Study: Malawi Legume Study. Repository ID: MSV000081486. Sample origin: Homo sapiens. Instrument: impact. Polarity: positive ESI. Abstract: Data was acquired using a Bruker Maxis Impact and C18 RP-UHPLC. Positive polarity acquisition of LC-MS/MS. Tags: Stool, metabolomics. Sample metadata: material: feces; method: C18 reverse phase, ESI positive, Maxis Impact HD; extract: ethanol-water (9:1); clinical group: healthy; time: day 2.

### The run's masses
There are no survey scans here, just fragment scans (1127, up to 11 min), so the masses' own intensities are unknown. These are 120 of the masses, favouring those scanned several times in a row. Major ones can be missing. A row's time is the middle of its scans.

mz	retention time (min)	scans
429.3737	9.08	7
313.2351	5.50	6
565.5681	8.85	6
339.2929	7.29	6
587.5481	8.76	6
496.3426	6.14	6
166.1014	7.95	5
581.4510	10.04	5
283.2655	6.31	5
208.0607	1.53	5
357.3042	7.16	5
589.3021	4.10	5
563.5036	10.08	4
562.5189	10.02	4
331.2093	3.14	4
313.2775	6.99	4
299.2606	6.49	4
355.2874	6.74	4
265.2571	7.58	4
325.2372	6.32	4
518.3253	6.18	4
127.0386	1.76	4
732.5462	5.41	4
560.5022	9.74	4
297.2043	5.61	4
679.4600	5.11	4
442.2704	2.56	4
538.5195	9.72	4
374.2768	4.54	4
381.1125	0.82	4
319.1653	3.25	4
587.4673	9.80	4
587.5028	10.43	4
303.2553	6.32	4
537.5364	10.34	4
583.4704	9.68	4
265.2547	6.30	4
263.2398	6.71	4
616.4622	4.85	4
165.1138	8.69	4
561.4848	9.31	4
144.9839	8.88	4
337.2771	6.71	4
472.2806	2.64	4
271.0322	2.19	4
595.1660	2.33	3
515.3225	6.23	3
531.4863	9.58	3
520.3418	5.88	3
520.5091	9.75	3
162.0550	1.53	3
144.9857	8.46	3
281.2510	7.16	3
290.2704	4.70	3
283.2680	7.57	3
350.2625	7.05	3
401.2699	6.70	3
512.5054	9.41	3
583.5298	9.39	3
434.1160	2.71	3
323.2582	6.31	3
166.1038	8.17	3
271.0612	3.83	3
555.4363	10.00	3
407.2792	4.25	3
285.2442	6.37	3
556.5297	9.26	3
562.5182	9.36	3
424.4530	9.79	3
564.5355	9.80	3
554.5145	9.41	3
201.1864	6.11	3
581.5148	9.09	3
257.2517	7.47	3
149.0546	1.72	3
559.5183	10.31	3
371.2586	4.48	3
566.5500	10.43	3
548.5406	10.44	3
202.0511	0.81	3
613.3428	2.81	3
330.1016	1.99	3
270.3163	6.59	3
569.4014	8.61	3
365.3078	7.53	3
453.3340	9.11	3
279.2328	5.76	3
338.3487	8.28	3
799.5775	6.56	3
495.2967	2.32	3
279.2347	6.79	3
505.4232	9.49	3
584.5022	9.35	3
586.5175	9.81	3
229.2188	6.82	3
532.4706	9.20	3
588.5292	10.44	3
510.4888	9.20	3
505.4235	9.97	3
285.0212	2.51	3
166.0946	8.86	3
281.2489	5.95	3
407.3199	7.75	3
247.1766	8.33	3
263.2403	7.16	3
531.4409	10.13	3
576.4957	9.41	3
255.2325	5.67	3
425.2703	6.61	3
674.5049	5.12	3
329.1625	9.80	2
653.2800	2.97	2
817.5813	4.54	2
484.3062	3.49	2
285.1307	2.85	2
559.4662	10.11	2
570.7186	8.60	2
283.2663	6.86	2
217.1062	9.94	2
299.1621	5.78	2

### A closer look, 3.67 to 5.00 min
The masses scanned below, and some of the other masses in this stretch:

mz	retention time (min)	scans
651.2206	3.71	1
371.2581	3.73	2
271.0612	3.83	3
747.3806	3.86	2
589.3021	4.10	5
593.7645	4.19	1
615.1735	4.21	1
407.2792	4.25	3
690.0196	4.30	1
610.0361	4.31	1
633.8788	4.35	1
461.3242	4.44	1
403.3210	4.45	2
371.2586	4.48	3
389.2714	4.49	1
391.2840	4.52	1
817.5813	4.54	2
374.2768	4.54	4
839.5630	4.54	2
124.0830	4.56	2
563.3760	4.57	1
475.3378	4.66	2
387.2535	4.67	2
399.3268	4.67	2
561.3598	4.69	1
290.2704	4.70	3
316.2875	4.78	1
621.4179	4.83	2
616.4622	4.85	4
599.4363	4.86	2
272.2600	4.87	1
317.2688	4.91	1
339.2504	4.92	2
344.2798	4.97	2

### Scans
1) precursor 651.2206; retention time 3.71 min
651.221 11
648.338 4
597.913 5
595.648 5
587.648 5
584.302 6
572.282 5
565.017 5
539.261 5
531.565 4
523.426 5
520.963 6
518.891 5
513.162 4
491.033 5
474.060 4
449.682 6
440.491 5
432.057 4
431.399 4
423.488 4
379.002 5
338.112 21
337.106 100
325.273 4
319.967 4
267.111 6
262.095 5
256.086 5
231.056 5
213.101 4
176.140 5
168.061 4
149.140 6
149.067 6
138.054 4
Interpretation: Composition C36H36NaO10+; not identified further. This scan alone may not settle the call. Estimated probability 0.94.
Assigned peaks: 267.111: C10H19O8+; 513.162: C30H25O8+; 651.221: C36H36NaO10+ (precursor)

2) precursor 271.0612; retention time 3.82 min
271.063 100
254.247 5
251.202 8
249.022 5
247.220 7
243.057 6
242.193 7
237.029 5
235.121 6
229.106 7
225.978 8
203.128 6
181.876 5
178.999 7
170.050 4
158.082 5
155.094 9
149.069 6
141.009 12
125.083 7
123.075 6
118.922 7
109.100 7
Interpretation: Ion formula probably C15H11O5+. This scan alone may not settle the call.

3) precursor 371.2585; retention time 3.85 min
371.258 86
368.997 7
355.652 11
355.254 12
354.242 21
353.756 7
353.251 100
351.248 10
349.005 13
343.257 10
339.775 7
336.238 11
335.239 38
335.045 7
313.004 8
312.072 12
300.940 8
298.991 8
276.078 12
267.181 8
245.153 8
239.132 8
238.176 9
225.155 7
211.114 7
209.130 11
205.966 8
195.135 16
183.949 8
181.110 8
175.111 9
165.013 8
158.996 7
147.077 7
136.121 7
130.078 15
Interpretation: Ion formula probably C24H35O3+. Estimated probability 0.54.
Assigned peaks: 175.111: C12H15O+; 211.114: C15H15O+; 245.153: C16H21O2+; 335.239: C24H31O+ (2 H2O lost); 353.251: C24H33O2+ (H2O lost); 371.258: C24H35O3+ (precursor)

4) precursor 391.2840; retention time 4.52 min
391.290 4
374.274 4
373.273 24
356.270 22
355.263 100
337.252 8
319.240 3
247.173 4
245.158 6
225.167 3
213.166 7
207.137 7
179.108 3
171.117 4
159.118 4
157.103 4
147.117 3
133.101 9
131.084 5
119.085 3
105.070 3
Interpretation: [M+H-H2O]+ of C24H40O5; probably cholic acid, CC(CCC(=O)O)C1CCC2C3C(O)CC4CC(O)CCC4(C)C3CC(O)C12C or a near isomer. Estimated probability 0.75. Likely class: Steroids and steroid derivatives.
Assigned peaks: 133.101: C10H13+; 171.117: C13H15+; 207.137: C13H19O2+; 213.166: C16H21+; 337.252: C24H33O+ (3 H2O lost); 355.263: C24H35O2+ (2 H2O lost); 373.273: C24H37O3+ (H2O lost); 391.290: C24H39O4+ (precursor)
Structure candidates, most likely first: cholic acid, CC(CCC(=O)O)C1CCC2C3C(O)CC4CC(O)CCC4(C)C3CC(O)C12C as [M+H-H2O]+: 0.36; CC(CCC(=O)O)C1CCC2C3CCC4CC(O)CCC4(C)C34OC4CC12C as [M+H]+: 0.04; 3beta-Hydroxy-11-oxo-5beta-cholan-24-oic Acid, CC(CCC(=O)O)C1CCC2C3CCC4CC(O)CCC4(C)C3C(=O)CC12C as [M+H]+: 0.04; CC(CCC(=O)O)C1CCC2C3C(O)CC4CC(O)CCC4(C)C3C(O)CC12C as [M+H-H2O]+: 0.04; 3alpha,12alpha,15alpha-Trihydroxy-5beta-cholan-24-oic Acid, CC(CCC(=O)O)C1CC(O)C2C3CCC4CC(O)CCC4(C)C3CC(O)C12C as [M+H-H2O]+: 0.04; not listed: 0.48

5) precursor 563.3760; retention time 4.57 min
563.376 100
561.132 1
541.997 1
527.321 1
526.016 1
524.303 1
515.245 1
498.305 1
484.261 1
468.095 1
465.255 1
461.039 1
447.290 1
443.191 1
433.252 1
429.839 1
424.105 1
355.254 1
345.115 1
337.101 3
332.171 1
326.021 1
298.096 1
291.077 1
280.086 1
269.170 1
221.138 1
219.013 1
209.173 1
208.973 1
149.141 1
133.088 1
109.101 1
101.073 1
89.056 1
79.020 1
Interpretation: Composition C27H56NaO10+; not identified further. Another ion of the same compound would help confirm this.

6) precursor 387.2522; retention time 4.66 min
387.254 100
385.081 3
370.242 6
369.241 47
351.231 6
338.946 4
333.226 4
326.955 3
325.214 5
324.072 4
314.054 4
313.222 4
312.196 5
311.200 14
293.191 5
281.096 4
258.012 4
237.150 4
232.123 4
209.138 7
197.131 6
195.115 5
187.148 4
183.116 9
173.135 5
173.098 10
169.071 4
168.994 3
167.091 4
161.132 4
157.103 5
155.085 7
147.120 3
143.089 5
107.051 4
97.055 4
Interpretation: Ion formula probably C24H35O4+. Estimated probability 0.80.
Assigned peaks: 107.051: C7H7O+; 155.085: C12H11+; 157.103: C12H13+; 161.132: C12H17+; 173.098: C12H13O+; 183.116: C14H15+; 187.148: C14H19+; 197.131: C15H17+; 237.150: C14H21O3+; 293.191: C21H25O+; 311.200: C21H27O2+ (C3H8O2 lost); 325.214: C22H29O2+ (C2H6O2 lost); 333.226: C24H29O+ (3 H2O lost); 351.231: C24H31O2+ (2 H2O lost); 369.241: C24H33O3+ (H2O lost); 387.254: C24H35O4+ (precursor)
Structure candidates for C24H34O4 [M+H]+, most likely first: 12alpha-hydroxy-3-oxochola-4,6-dien-24-oate, CC(CCC(=O)O)C1CCC2C3C=CC4=CC(=O)CCC4(C)C3CC(O)C12C: 0.20; not listed: 0.80

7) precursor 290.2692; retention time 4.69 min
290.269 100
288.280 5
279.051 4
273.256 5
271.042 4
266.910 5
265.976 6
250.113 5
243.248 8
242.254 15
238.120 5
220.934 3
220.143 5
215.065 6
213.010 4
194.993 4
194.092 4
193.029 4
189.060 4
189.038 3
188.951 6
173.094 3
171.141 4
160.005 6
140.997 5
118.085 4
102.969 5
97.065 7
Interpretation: Ion formula probably C16H36NO3+. This scan alone may not settle the call.

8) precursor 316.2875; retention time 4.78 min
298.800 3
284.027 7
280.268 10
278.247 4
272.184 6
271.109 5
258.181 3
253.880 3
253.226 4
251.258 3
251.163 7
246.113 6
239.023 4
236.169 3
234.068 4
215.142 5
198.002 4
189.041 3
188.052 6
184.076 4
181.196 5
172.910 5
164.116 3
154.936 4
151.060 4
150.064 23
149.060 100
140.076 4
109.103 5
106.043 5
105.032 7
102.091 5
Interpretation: Ion formula probably C18H38NO3+. This scan alone may not settle the call.

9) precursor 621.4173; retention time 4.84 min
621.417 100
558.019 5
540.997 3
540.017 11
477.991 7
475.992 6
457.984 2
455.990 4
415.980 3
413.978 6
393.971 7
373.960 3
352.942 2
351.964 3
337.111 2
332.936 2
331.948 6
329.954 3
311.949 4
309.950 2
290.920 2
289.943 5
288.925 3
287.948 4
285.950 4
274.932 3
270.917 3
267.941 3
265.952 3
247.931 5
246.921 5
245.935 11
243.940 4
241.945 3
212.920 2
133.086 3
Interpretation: Composition C30H62NaO11+; not identified further. Another ion of the same compound would help confirm this.

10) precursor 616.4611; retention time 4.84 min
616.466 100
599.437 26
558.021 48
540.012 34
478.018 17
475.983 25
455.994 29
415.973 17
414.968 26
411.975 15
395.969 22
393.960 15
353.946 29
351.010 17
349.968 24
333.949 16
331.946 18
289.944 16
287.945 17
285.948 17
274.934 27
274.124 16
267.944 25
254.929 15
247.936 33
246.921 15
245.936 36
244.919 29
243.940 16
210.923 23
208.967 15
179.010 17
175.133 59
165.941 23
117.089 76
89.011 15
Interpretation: Composition C30H66NO11+; not identified further. This scan alone may not settle the call. Much of the strong signal is not assigned to this ion.

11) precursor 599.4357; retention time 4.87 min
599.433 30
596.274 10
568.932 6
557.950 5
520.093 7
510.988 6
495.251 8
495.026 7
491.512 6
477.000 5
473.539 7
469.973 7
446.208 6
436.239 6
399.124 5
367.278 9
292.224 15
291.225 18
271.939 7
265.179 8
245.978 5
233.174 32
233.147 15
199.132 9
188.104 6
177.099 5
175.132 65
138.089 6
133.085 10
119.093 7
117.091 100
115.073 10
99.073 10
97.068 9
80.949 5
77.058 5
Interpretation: Tentatively PPG (10), CC(O)COC(C)COC(C)COC(C)COC(C)COC(C)COC(C)COC(C)COC(C)COC(C)CO (C30H62O11, [M+H]+). Estimated probability 0.67. Likely class: Organooxygen compounds.
Assigned peaks: 117.091: C6H13O2+; 133.085: C6H13O3+; 175.132: C9H19O3+; 199.132: C11H19O3+; 233.174: C12H25O4+; 265.179: C16H25O3+; 599.433: C30H63O11+ (precursor)
Structure candidates for C30H62O11 [M+H]+, most likely first: PPG (10), CC(O)COC(C)COC(C)COC(C)COC(C)COC(C)COC(C)COC(C)COC(C)COC(C)CO: 0.67; CC(O)COC(C)COC(C)COC(C)COC(C)COCC(C)OCC(C)OCC(C)OCC(C)OCC(C)O: 0.17; not listed: 0.16

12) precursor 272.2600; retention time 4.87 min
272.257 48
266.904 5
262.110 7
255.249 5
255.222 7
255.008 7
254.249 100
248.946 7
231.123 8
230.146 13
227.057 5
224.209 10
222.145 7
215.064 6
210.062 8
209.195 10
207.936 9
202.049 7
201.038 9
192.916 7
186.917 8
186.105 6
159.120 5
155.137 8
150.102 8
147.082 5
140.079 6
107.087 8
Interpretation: Ion formula probably C16H34NO2+. Estimated probability 0.65.
Assigned peaks: 107.087: C8H11+; 254.249: C16H32NO+ (H2O lost); 272.257: C16H34NO2+ (precursor)

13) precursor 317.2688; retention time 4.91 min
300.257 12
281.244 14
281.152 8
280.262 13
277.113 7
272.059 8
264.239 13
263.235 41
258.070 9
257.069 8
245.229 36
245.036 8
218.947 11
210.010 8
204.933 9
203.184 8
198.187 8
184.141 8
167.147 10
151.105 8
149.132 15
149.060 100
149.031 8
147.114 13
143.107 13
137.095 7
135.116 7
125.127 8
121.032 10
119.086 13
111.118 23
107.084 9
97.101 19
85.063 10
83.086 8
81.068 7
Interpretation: Ion formula probably C18H37O4+.

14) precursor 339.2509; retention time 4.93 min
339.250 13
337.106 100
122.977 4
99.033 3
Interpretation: Ion formula probably C18H36NaO4+. This scan alone may not settle the call. Much of the strong signal is not assigned to this ion.

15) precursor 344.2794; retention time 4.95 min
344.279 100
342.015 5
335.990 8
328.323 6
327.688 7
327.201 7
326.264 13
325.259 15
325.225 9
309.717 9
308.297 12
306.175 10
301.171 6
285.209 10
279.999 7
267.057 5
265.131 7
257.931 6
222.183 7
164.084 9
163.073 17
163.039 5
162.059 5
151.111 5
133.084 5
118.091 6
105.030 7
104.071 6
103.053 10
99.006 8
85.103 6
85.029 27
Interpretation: Ion formula probably C19H38NO4+.

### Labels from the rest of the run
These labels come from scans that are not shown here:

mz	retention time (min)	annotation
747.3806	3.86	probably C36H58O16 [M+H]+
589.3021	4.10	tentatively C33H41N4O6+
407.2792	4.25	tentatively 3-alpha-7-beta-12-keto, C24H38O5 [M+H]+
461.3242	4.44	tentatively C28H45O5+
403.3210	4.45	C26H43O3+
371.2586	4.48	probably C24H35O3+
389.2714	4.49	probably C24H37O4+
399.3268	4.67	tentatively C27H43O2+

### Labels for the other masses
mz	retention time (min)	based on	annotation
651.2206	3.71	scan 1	probably C36H36NaO10+
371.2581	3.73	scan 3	tentatively C24H35O3+
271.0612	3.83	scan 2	tentatively C15H11O5+
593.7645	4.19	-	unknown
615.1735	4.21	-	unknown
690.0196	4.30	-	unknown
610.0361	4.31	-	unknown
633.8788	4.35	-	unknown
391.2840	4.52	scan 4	likely cholic acid or an isomer, C24H40O5 [M+H-H2O]+
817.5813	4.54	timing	probably [2M+H]+ of the molecule that gives 391.2840 (likely cholic acid or an isomer)
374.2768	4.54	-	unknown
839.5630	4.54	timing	probably [2M+Na]+ of the molecule that gives 391.2840 (likely cholic acid or an isomer)
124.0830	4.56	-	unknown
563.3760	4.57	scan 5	probably C27H56NaO10+
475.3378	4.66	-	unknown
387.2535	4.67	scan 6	tentatively C24H35O4+
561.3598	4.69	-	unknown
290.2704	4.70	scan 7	tentatively C16H36NO3+
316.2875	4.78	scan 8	tentatively C18H38NO3+
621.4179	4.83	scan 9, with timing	probably [M+Na]+ of the molecule that gives 599.4363 (tentatively PPG (10)), usually a lab contaminant
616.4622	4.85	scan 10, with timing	probably [M+NH4]+ of the molecule that gives 599.4363 (tentatively PPG (10)), usually a lab contaminant
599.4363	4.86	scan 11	tentatively PPG (10), C30H62O11 [M+H]+, usually a lab contaminant
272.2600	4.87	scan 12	tentatively C16H34NO2+
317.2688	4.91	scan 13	tentatively C18H37O4+
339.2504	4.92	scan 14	tentatively C18H36NaO4+ (the spectrum may be mixed)
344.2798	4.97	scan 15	tentatively C19H38NO4+

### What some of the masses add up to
- At 4.52 min, 3 masses probably come from one molecule, likely cholic acid or an isomer (C24H40O5): 391.2840 [M+H-H2O]+, 817.5813 [2M+H]+ and 839.5630 [2M+Na]+.
- At 4.86 min, 3 masses probably come from one molecule, tentatively PPG (10) (C30H62O11), usually a lab contaminant: 599.4363 [M+H]+, 621.4179 [M+Na]+ and 616.4622 [M+NH4]+.